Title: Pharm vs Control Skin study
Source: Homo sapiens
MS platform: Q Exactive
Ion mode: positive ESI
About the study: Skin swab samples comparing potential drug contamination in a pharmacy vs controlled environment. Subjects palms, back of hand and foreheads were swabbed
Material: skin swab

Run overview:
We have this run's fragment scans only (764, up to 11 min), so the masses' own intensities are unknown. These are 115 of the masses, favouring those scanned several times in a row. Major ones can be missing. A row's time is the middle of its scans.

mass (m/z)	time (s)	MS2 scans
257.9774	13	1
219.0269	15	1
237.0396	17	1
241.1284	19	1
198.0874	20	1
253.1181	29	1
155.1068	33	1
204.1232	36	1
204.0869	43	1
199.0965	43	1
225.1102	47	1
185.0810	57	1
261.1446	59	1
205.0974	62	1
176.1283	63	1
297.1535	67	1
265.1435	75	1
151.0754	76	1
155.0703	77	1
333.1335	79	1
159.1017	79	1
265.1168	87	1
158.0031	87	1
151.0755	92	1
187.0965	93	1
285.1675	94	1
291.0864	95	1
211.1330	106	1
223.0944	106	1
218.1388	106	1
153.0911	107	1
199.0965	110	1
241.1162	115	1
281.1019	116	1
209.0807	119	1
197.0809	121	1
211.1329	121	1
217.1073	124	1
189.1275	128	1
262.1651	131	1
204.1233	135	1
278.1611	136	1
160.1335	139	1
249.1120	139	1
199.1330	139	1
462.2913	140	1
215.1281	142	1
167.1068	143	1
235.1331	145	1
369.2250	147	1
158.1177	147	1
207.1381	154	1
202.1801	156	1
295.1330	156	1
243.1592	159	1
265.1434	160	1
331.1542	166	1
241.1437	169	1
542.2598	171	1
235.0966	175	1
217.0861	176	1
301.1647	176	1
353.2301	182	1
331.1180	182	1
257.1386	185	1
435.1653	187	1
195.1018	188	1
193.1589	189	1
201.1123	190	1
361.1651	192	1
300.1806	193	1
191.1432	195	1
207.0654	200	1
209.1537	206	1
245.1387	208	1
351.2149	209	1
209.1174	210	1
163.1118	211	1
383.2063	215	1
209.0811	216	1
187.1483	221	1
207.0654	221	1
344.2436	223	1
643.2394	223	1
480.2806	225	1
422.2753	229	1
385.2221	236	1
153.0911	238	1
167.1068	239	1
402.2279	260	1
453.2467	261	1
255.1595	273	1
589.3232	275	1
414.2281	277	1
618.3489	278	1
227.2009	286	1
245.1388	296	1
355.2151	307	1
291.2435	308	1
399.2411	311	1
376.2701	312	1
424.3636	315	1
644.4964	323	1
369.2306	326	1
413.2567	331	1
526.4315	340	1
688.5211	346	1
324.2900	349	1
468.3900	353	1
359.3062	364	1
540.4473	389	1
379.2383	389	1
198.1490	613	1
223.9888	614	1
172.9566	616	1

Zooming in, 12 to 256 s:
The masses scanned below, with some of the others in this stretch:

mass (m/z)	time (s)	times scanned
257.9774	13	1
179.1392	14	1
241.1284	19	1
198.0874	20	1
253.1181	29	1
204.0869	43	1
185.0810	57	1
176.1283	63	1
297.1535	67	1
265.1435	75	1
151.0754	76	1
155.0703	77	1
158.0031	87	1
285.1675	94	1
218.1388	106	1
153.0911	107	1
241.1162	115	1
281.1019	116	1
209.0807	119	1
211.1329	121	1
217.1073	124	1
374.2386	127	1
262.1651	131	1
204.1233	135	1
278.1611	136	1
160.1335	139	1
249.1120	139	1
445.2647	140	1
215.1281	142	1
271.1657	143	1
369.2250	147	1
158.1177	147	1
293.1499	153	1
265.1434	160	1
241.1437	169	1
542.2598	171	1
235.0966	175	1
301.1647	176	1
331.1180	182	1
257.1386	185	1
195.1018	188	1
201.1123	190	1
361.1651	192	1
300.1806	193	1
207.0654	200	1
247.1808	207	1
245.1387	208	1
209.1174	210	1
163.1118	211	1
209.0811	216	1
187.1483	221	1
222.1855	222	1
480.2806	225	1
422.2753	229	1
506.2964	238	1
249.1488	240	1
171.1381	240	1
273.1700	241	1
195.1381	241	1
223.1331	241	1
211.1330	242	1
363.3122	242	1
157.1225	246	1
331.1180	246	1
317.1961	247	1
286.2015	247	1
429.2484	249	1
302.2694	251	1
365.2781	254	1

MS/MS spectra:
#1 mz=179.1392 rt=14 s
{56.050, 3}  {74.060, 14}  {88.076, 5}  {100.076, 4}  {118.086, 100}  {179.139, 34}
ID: [M+H]+ of C7H18N2O3, probably 1,3-bis(2-hydroxyethylamino)propan-2-ol, OCCNCC(O)CNCCO.
Structure candidates for C7H18N2O3 [M+H]+, most likely first:
- 1,3-bis(2-hydroxyethylamino)propan-2-ol, OCCNCC(O)CNCCO: 72%
- other: 28%
Assigned peaks:
- 74.060 = C3H8NO+
- 88.076 = C4H10NO+ loss of C3H9NO2
- 118.086 = C5H12NO2+ (*CC(O)CNCCO)
- 179.139 = C7H19N2O3+ precursor

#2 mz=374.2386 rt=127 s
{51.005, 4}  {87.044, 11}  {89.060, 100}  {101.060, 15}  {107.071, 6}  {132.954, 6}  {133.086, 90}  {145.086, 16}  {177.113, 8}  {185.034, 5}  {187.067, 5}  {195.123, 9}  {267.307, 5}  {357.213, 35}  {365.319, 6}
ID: C15H36NO9+; most likely C15H32O9 as [M+NH4]+. No structure assigned.
Structure candidates for C15H32O9 [M+NH4]+, most likely first:
- 1,3-bis[2-[2-(2-hydroxyethoxy)ethoxy]ethoxy]propan-2-ol, OCCOCCOCCOCC(O)COCCOCCOCCO: 32%
- OCCOCCOCC(COCCOCCO)OCCOCCO: 7%
- OCCOCCOCCOCCOCCOCCOCC(O)CO: 4%
- other: 57%
Assigned peaks:
- 87.044 = C4H7O2+
- 89.060 = C4H9O2+
- 101.060 = C5H9O2+
- 107.071 = C4H11O3+
- 133.086 = C6H13O3+
- 145.086 = C7H13O3+
- 177.113 = C8H17O4+
- 195.123 = C8H19O5+
- 357.213 = C15H33O9+ loss of NH3

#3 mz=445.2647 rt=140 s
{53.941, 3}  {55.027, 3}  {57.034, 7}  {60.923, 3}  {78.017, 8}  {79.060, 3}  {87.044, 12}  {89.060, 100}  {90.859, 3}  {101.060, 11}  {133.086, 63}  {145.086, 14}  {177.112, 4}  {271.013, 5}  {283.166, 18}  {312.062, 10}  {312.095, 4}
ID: C19H41O11+; most likely C19H40O11 as [M+H]+. No structure assigned. Likely class: Glycerolipids.
Assigned peaks:
- 57.034 = C3H5O+
- 87.044 = C4H7O2+
- 89.060 = C4H9O2+
- 101.060 = C5H9O2+
- 133.086 = C6H13O3+
- 145.086 = C7H13O3+

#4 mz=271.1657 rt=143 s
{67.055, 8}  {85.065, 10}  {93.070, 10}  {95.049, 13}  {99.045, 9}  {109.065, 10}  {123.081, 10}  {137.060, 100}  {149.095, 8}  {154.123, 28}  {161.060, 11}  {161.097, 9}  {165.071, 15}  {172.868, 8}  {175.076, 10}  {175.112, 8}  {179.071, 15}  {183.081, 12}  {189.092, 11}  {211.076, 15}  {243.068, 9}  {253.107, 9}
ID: Composition C13H23N2O4+; not identified further. This ion alone may not settle the call.
Assigned peaks:
- 67.055 = C5H7+
- 85.065 = C5H9O+
- 93.070 = C7H9+
- 95.049 = C6H7O+
- 99.045 = C5H7O2+
- 109.065 = C7H9O+
- 123.081 = C8H11O+
- 137.060 = C8H9O2+
- 149.095 = C10H13O+
- 154.123 = C9H16NO+
- 161.060 = C10H9O2+
- 161.097 = C11H13O+
- 175.076 = C11H11O2+
- 175.112 = C12H15O+
- 179.071 = C10H11O3+
- 189.092 = C12H13O2+

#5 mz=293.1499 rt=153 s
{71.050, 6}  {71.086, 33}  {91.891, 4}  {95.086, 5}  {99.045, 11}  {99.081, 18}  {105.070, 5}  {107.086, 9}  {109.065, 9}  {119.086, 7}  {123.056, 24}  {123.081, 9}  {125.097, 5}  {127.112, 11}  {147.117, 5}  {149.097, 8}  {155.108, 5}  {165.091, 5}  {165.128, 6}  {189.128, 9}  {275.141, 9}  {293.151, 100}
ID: Best ion formula, uncertain: C15H21N2O4+.
Assigned peaks:
- 71.050 = C4H7O+
- 71.086 = C5H11+
- 95.086 = C7H11+
- 99.045 = C5H7O2+
- 99.081 = C6H11O+
- 105.070 = C8H9+
- 107.086 = C8H11+
- 109.065 = C7H9O+
- 119.086 = C9H11+
- 123.056 = C6H7N2O+
- 123.081 = C8H11O+
- 125.097 = C8H13O+
- 127.112 = C8H15O+
- 147.117 = C11H15+
- 149.097 = C10H13O+
- 155.108 = C9H15O2+
- 165.091 = C10H13O2+
- 165.128 = C11H17O+
- 189.128 = C13H17O+
- 293.151 = C15H21N2O4+ precursor

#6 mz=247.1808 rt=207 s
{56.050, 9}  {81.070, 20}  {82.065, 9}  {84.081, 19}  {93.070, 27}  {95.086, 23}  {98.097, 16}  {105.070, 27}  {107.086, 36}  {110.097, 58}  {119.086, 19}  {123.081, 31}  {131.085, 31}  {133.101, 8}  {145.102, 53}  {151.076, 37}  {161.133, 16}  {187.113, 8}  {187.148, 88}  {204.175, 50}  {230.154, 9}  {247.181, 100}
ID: The ion is best explained as C15H23N2O+.
Assigned peaks:
- 56.050 = C3H6N+
- 81.070 = C6H9+
- 82.065 = C5H8N+
- 84.081 = C5H10N+
- 93.070 = C7H9+
- 95.086 = C7H11+
- 98.097 = C6H12N+
- 105.070 = C8H9+
- 107.086 = C8H11+
- 110.097 = C7H12N+
- 119.086 = C9H11+
- 123.081 = C8H11O+
- 131.085 = C10H11+
- 133.101 = C10H13+
- 145.102 = C11H13+
- 161.133 = C12H17+ loss of C3H6N2O
- 187.113 = C13H15O+ loss of C2H8N2
- 187.148 = C14H19+ loss of CH4N2O
- 204.175 = C14H22N+ loss of HNCO
- 230.154 = C15H20NO+ loss of NH3
- 247.181 = C15H23N2O+ precursor

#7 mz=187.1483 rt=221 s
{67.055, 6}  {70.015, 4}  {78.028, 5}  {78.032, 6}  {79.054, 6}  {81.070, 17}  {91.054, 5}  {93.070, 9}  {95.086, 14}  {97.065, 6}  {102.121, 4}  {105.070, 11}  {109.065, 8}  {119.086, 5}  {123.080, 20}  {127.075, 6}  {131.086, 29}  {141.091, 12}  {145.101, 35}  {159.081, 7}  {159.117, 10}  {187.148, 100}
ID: Composition C14H19+; not identified further.
Assigned peaks:
- 67.055 = C5H7+
- 79.054 = C6H7+
- 81.070 = C6H9+
- 91.054 = C7H7+ loss of C7H12
- 93.070 = C7H9+ loss of C7H10
- 95.086 = C7H11+ loss of C7H8
- 105.070 = C8H9+ loss of C6H10
- 119.086 = C9H11+ loss of C5H8
- 131.086 = C10H11+ loss of C4H8
- 145.101 = C11H13+ loss of C3H6
- 159.117 = C12H15+ loss of C2H4
- 187.148 = C14H19+ precursor

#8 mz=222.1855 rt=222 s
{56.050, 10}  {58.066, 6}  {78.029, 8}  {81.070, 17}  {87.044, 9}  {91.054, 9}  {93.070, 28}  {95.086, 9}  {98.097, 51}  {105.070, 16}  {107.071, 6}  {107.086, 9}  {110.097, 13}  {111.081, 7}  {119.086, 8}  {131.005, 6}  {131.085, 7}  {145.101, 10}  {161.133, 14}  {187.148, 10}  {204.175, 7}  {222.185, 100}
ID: Composition C14H24NO+; not identified further.
Assigned peaks:
- 56.050 = C3H6N+
- 58.066 = C3H8N+
- 81.070 = C6H9+
- 91.054 = C7H7+
- 93.070 = C7H9+
- 95.086 = C7H11+
- 98.097 = C6H12N+
- 105.070 = C8H9+
- 107.086 = C8H11+
- 110.097 = C7H12N+
- 111.081 = C7H11O+
- 119.086 = C9H11+
- 145.101 = C11H13+
- 161.133 = C12H17+ loss of C2H7NO
- 187.148 = C14H19+ loss of H2O + NH3
- 204.175 = C14H22N+ loss of H2O
- 222.185 = C14H24NO+ precursor

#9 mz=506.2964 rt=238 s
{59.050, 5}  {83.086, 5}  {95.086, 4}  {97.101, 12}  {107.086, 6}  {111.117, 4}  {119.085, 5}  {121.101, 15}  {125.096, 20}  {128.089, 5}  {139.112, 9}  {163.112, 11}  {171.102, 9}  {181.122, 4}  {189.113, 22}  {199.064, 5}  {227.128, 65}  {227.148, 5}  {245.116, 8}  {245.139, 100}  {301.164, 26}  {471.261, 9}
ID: Composition C24H44NO10+; not identified further.
Assigned peaks:
- 59.050 = C3H7O+
- 83.086 = C6H11+
- 95.086 = C7H11+
- 97.101 = C7H13+
- 107.086 = C8H11+
- 119.085 = C9H11+
- 121.101 = C9H13+
- 125.096 = C8H13O+
- 139.112 = C9H15O+
- 163.112 = C11H15O+
- 171.102 = C9H15O3+
- 181.122 = C11H17O2+
- 189.113 = C9H17O4+
- 227.128 = C12H19O4+
- 245.139 = C12H21O5+
- 301.164 = C15H25O6+

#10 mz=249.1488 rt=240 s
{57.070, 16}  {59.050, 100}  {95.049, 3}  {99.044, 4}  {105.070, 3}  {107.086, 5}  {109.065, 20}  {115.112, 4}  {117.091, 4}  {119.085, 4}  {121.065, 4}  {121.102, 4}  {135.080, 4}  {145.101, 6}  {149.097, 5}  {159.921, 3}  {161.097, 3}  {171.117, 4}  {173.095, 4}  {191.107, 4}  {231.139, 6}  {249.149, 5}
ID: Composition C15H21O3+; not identified further.
Assigned peaks:
- 57.070 = C4H9+
- 59.050 = C3H7O+
- 107.086 = C8H11+
- 109.065 = C7H9O+
- 115.112 = C7H15O+
- 119.085 = C9H11+
- 121.065 = C8H9O+
- 121.102 = C9H13+
- 145.101 = C11H13+
- 149.097 = C10H13O+
- 191.107 = C12H15O2+ loss of C3H6O
- 231.139 = C15H19O2+ loss of H2O
- 249.149 = C15H21O3+ precursor

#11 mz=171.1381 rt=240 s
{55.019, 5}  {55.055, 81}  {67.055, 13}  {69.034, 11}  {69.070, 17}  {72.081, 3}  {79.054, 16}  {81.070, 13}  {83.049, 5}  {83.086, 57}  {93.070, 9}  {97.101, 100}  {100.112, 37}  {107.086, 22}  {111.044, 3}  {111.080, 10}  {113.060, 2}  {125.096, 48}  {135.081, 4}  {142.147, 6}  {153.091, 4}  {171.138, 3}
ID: Composition C10H19O2+; not identified further. May be an in-source fragment.
Assigned peaks:
- 55.019 = C3H3O+
- 55.055 = C4H7+
- 67.055 = C5H7+
- 69.034 = C4H5O+
- 69.070 = C5H9+
- 79.054 = C6H7+
- 81.070 = C6H9+ loss of C4H10O2
- 83.049 = C5H7O+ loss of C5H12O
- 83.086 = C6H11+ loss of C4H8O2
- 93.070 = C7H9+
- 97.101 = C7H13+ loss of C3H6O2
- 107.086 = C8H11+
- 111.080 = C7H11O+ loss of C3H8O
- 125.096 = C8H13O+ loss of C2H6O
- 171.138 = C10H19O2+ precursor

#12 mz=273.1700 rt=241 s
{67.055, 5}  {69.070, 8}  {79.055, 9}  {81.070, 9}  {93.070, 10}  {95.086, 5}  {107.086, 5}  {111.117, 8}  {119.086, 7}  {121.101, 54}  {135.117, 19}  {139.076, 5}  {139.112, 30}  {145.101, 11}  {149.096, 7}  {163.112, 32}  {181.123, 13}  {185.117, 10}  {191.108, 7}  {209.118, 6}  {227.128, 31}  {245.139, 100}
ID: C14H25O5+; most likely C14H24O5 as [M+H]+. No structure assigned.
Assigned peaks:
- 67.055 = C5H7+
- 69.070 = C5H9+
- 79.055 = C6H7+
- 81.070 = C6H9+
- 93.070 = C7H9+
- 95.086 = C7H11+
- 107.086 = C8H11+
- 111.117 = C8H15+
- 119.086 = C9H11+
- 121.101 = C9H13+
- 135.117 = C10H15+
- 139.076 = C8H11O2+
- 139.112 = C9H15O+
- 145.101 = C11H13+
- 149.096 = C10H13O+
- 163.112 = C11H15O+
- 181.123 = C11H17O2+ loss of C3H8O3
- 185.117 = C10H17O3+ loss of C4H8O2
- 191.108 = C12H15O2+
- 209.118 = C12H17O3+
- 227.128 = C12H19O4+ loss of C2H6O
- 245.139 = C12H21O5+ loss of C2H4

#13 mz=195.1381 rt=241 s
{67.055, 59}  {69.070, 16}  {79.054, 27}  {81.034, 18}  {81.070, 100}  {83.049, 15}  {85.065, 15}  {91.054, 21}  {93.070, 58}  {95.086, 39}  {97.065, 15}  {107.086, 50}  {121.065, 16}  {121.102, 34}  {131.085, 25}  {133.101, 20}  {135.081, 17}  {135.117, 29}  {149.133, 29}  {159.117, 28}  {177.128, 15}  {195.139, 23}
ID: Composition C12H19O2+; not identified further.
Assigned peaks:
- 67.055 = C5H7+
- 69.070 = C5H9+
- 79.054 = C6H7+
- 81.034 = C5H5O+
- 81.070 = C6H9+
- 83.049 = C5H7O+
- 85.065 = C5H9O+
- 91.054 = C7H7+
- 93.070 = C7H9+
- 95.086 = C7H11+
- 97.065 = C6H9O+ loss of C6H10O
- 107.086 = C8H11+ loss of C4H8O2
- 121.065 = C8H9O+ loss of C4H10O
- 121.102 = C9H13+ loss of C3H6O2
- 131.085 = C10H11+
- 133.101 = C10H13+ loss of C2H6O2
- 135.081 = C9H11O+ loss of C3H8O
- 135.117 = C10H15+ loss of C2H4O2
- 149.133 = C11H17+ loss of CH2O2
- 159.117 = C12H15+ loss of 2 H2O
- 177.128 = C12H17O+ loss of H2O
- 195.139 = C12H19O2+ precursor

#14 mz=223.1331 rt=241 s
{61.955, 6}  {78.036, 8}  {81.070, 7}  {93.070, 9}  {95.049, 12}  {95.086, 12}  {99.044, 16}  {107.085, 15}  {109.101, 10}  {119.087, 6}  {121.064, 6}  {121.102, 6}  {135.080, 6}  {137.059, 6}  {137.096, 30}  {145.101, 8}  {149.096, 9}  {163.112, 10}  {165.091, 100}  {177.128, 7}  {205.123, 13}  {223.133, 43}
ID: Composition C13H19O3+; not identified further.
Assigned peaks:
- 81.070 = C6H9+
- 93.070 = C7H9+
- 95.049 = C6H7O+
- 95.086 = C7H11+
- 99.044 = C5H7O2+
- 107.085 = C8H11+
- 109.101 = C8H13+
- 119.087 = C9H11+
- 121.064 = C8H9O+
- 121.102 = C9H13+
- 135.080 = C9H11O+ loss of C4H8O2
- 137.059 = C8H9O2+ loss of C5H10O
- 137.096 = C9H13O+ loss of C4H6O2
- 145.101 = C11H13+ loss of C2H6O3
- 149.096 = C10H13O+ loss of C3H6O2
- 163.112 = C11H15O+ loss of C2H4O2
- 165.091 = C10H13O2+ loss of C3H6O
- 177.128 = C12H17O+ loss of CH2O2
- 205.123 = C13H17O2+ loss of H2O
- 223.133 = C13H19O3+ precursor

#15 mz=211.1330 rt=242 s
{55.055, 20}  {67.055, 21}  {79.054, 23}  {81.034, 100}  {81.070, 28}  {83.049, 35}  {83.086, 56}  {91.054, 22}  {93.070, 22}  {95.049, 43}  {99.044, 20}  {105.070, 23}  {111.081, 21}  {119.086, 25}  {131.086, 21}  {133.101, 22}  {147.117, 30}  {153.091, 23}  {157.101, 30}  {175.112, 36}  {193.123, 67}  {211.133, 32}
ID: Composition C12H19O3+; not identified further.
Assigned peaks:
- 55.055 = C4H7+
- 67.055 = C5H7+
- 79.054 = C6H7+
- 81.034 = C5H5O+
- 81.070 = C6H9+
- 83.049 = C5H7O+
- 83.086 = C6H11+
- 91.054 = C7H7+
- 93.070 = C7H9+
- 95.049 = C6H7O+
- 99.044 = C5H7O2+
- 105.070 = C8H9+
- 111.081 = C7H11O+
- 119.086 = C9H11+ loss of C3H8O3
- 131.086 = C10H11+
- 133.101 = C10H13+ loss of C2H6O3
- 147.117 = C11H15+ loss of CH2O2 + H2O
- 153.091 = C9H13O2+ loss of C3H6O
- 157.101 = C12H13+ loss of 3 H2O
- 175.112 = C12H15O+ loss of 2 H2O
- 193.123 = C12H17O2+ loss of H2O
- 211.133 = C12H19O3+ precursor

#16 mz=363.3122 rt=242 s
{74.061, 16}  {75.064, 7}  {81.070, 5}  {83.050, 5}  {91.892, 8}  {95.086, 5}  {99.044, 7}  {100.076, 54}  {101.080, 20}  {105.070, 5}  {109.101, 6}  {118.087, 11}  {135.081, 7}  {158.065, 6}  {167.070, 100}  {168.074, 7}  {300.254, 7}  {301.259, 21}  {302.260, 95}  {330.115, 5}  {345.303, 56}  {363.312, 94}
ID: Precursor loses H2O to 345.303. Fragments with one fitting formula: 135.081 C9H11O+, 118.087 C5H12NO2+, 109.101 C8H13+, 105.070 C8H9+, 100.076 C5H10NO+, 99.044 C5H7O2+, 95.086 C7H11+, 83.050 C5H7O+, 81.070 C6H9+, 74.061 C3H8NO+. No confident formula. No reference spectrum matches.

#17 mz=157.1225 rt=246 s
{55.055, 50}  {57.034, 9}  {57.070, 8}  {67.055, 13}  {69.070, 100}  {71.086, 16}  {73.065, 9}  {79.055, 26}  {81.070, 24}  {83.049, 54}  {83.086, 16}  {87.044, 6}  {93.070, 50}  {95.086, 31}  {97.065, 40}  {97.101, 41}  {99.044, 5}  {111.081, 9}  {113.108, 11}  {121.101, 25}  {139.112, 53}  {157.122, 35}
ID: C9H17O2+; most likely C9H16O2 as [M+H]+. No structure assigned. Likely class: Lactones.
Structure candidates for C9H16O2 [M+H]+, most likely first:
- Hept-trans-2-en-1-yl acetate, CCCCC=CCOC(C)=O: 7%
- hex-2-en-1-yl propanoate, CCCC=CCOC(=O)CC: 6%
- Delta-nonalactone, CCCCC1CCCC(=O)O1: 4%
- Allyl hexanoate, C=CCOC(=O)CCCCC: 3%
- other: 80%
Assigned peaks:
- 55.055 = C4H7+
- 57.034 = C3H5O+
- 57.070 = C4H9+
- 67.055 = C5H7+ loss of C4H10O2
- 69.070 = C5H9+ loss of C4H8O2
- 71.086 = C5H11+ loss of C4H6O2
- 73.065 = C4H9O+ loss of C5H8O
- 79.055 = C6H7+
- 81.070 = C6H9+ loss of C3H8O2
- 83.049 = C5H7O+ loss of C4H10O
- 83.086 = C6H11+ loss of C3H6O2
- 87.044 = C4H7O2+ loss of C5H10
- 93.070 = C7H9+
- 95.086 = C7H11+ loss of C2H6O2
- 97.065 = C6H9O+ loss of C3H8O
- 97.101 = C7H13+ loss of C2H4O2
- 99.044 = C5H7O2+ loss of C4H10
- 111.081 = C7H11O+ loss of C2H6O
- 121.101 = C9H13+ loss of 2 H2O
- 139.112 = C9H15O+ loss of H2O
- 157.122 = C9H17O2+ precursor

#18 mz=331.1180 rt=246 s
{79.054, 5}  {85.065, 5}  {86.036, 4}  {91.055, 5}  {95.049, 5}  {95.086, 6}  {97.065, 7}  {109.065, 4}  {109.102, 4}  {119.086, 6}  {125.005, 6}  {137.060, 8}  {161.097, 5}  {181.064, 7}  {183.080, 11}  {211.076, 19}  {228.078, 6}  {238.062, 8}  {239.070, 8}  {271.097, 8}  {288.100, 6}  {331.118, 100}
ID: Best ion formula, uncertain: C18H19O6+.
Structure candidates for C18H18O6 [M+H]+, most likely first:
- Colutequinone a, COC1=C(OC)C(=O)C(C2COc3cc(OC)ccc3C2)=CC1=O: 11%
- dimethyl 2,3-diphenoxybutanedioate, COC(=O)C(Oc1ccccc1)C(Oc1ccccc1)C(=O)OC: 9%
- COc1c2c(c(C=O)c3c(COC(C)=O)coc13)C(C)C(O)C=C2: 7%
- other: 73%
Assigned peaks:
- 79.054 = C6H7+
- 85.065 = C5H9O+
- 91.055 = C7H7+
- 95.049 = C6H7O+
- 95.086 = C7H11+
- 97.065 = C6H9O+
- 109.065 = C7H9O+
- 109.102 = C8H13+
- 119.086 = C9H11+
- 137.060 = C8H9O2+
- 161.097 = C11H13O+
- 181.064 = C13H9O+
- 183.080 = C13H11O+
- 211.076 = C14H11O2+
- 228.078 = C14H12O3+•
- 239.070 = C15H11O3+ loss of C3H8O3
- 271.097 = C16H15O4+ loss of C2H4O2
- 288.100 = C16H16O5+•
- 331.118 = C18H19O6+ precursor

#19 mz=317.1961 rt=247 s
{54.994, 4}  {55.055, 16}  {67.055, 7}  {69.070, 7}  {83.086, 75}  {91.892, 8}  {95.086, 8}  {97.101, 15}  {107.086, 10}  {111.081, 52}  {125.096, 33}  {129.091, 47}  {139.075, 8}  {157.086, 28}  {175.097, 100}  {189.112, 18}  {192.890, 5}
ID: C16H29O6+; most likely C16H28O6 as [M+H]+. No structure assigned.
Structure candidates for C16H28O6 [M+H]+, most likely first:
- O=C(O)CCCCCCCOC(=O)CCCCCCC(=O)O (in silico): 14%
- CCC(CCCC(=O)O)COC(=O)CCCCCCC(=O)O (in silico): 4%
- other: 82%
Assigned peaks:
- 55.055 = C4H7+
- 67.055 = C5H7+
- 69.070 = C5H9+
- 83.086 = C6H11+
- 95.086 = C7H11+
- 97.101 = C7H13+
- 107.086 = C8H11+
- 111.081 = C7H11O+
- 125.096 = C8H13O+
- 129.091 = C7H13O2+
- 139.075 = C8H11O2+
- 157.086 = C8H13O3+
- 175.097 = C8H15O4+
- 189.112 = C9H17O4+

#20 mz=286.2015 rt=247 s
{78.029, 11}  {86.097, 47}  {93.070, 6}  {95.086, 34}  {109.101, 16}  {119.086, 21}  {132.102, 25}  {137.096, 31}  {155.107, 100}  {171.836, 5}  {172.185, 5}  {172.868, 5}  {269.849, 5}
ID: Composition C15H28NO4+; not identified further.
Assigned peaks:
- 86.097 = C5H12N+
- 93.070 = C7H9+
- 95.086 = C7H11+
- 109.101 = C8H13+
- 119.086 = C9H11+
- 132.102 = C6H14NO2+
- 137.096 = C9H13O+
- 155.107 = C9H15O2+

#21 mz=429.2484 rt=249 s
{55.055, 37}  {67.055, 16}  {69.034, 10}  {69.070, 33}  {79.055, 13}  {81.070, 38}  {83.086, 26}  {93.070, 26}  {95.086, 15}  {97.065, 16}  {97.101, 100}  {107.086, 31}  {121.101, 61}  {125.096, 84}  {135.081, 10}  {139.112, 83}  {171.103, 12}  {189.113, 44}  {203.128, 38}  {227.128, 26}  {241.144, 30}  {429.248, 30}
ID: Composition C22H37O8+; not identified further.
Assigned peaks:
- 55.055 = C4H7+
- 67.055 = C5H7+
- 69.034 = C4H5O+
- 69.070 = C5H9+
- 79.055 = C6H7+
- 81.070 = C6H9+
- 83.086 = C6H11+
- 93.070 = C7H9+
- 95.086 = C7H11+
- 97.065 = C6H9O+
- 97.101 = C7H13+
- 107.086 = C8H11+
- 121.101 = C9H13+
- 125.096 = C8H13O+
- 135.081 = C9H11O+
- 139.112 = C9H15O+
- 171.103 = C9H15O3+
- 189.113 = C9H17O4+
- 203.128 = C10H19O4+
- 227.128 = C12H19O4+
- 241.144 = C13H21O4+
- 429.248 = C22H37O8+ precursor

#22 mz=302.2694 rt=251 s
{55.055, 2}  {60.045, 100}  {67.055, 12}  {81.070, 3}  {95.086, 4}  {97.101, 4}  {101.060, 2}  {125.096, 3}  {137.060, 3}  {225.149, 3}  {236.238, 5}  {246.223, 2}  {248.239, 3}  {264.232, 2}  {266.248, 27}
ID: C17H36NO3+; most likely C17H35NO3 as [M+H]+. No structure assigned.
Structure candidates for C17H35NO3 [M+H]+, most likely first:
- 2-dodecyl-5-(hydroxymethyl)pyrrolidine-3,4-diol, CCCCCCCCCCCCC1NC(CO)C(O)C1O: 8%
- CCC(O)CCCCCCCCC1CCC(O)C(CO)N1 (in silico): 7%
- 2-(hydroxymethyl)-6-undecylpiperidine-3,4-diol, CCCCCCCCCCCC1CC(O)C(O)C(CO)N1: 4%
- other: 81%
Assigned peaks:
- 60.045 = C2H6NO+
- 67.055 = C5H7+
- 95.086 = C7H11+
- 97.101 = C7H13+
- 236.238 = C16H30N+
- 266.248 = C17H32NO+ loss of 2 H2O

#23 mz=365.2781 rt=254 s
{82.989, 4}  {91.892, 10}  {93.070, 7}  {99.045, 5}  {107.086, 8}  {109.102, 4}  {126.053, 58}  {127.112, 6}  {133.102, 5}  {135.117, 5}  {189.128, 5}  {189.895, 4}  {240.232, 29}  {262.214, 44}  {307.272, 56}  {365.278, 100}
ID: Lauramidopropyl betaine, CCCCCCCCCCCC(=O)NCCC[N+](C)(C)CC(=O)[O-] or a close isomer (C19H38N2O3, [M+Na]+).
Assigned peaks:
- 93.070 = C7H9+
- 99.045 = C5H7O2+
- 107.086 = C8H11+
- 109.102 = C8H13+
- 126.053 = C4H9NNaO2+
- 127.112 = C8H15O+
- 133.102 = C10H13+
- 135.117 = C10H15+
- 189.128 = C13H17O+
- 240.232 = C15H30NO+
- 262.214 = C15H29NNaO+
- 307.272 = C17H36N2NaO+ loss of C2H2O2
- 365.278 = C19H38N2NaO3+ precursor

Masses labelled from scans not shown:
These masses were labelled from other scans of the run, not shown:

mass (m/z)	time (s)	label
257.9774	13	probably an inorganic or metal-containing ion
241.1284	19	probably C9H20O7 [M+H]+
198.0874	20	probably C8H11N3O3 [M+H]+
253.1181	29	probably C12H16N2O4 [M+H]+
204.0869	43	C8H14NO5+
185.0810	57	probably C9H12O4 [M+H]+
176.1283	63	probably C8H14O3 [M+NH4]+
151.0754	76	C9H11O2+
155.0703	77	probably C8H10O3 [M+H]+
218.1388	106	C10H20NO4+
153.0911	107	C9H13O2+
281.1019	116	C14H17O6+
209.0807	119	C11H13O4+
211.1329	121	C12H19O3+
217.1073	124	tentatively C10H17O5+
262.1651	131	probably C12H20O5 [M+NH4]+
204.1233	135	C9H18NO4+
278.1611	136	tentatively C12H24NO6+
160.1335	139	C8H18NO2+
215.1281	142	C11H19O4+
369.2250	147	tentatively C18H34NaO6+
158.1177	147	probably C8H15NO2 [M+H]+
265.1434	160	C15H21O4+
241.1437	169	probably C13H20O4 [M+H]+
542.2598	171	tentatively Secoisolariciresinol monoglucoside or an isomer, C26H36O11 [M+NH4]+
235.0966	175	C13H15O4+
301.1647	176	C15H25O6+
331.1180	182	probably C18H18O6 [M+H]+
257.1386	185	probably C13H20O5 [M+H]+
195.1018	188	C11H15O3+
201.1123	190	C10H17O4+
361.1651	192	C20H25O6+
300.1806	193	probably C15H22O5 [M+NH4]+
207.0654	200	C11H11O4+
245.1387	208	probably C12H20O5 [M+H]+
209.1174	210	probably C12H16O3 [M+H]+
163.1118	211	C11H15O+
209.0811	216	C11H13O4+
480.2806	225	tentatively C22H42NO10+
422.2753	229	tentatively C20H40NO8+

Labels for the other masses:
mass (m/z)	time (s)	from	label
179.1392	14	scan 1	likely 1,3-bis(2-hydroxyethylamino)propan-2-ol, C7H18N2O3 [M+H]+
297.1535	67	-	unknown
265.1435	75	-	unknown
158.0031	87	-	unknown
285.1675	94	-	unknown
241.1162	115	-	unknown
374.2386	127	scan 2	probably C15H32O9 [M+NH4]+, in a PEG-type series, so probably a contaminant
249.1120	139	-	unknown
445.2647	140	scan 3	probably C19H40O11 [M+H]+
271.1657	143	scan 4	probably C13H23N2O4+
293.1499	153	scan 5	tentatively C15H21N2O4+
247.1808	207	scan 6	C15H23N2O+
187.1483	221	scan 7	C14H19+
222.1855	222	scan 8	C14H24NO+
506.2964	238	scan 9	C24H44NO10+
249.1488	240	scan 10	C15H21O3+
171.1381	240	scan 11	C10H19O2+
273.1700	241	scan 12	probably C14H24O5 [M+H]+
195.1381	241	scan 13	C12H19O2+
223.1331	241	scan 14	C13H19O3+
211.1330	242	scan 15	C12H19O3+
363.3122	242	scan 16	unknown
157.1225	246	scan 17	probably C9H16O2 [M+H]+
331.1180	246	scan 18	tentatively C18H19O6+
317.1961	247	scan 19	probably C16H28O6 [M+H]+
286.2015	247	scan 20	C15H28NO4+
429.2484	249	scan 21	C22H37O8+
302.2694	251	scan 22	probably C17H35NO3 [M+H]+
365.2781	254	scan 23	Lauramidopropyl betaine or an isomer, C19H38N2O3 [M+Na]+, usually a lab contaminant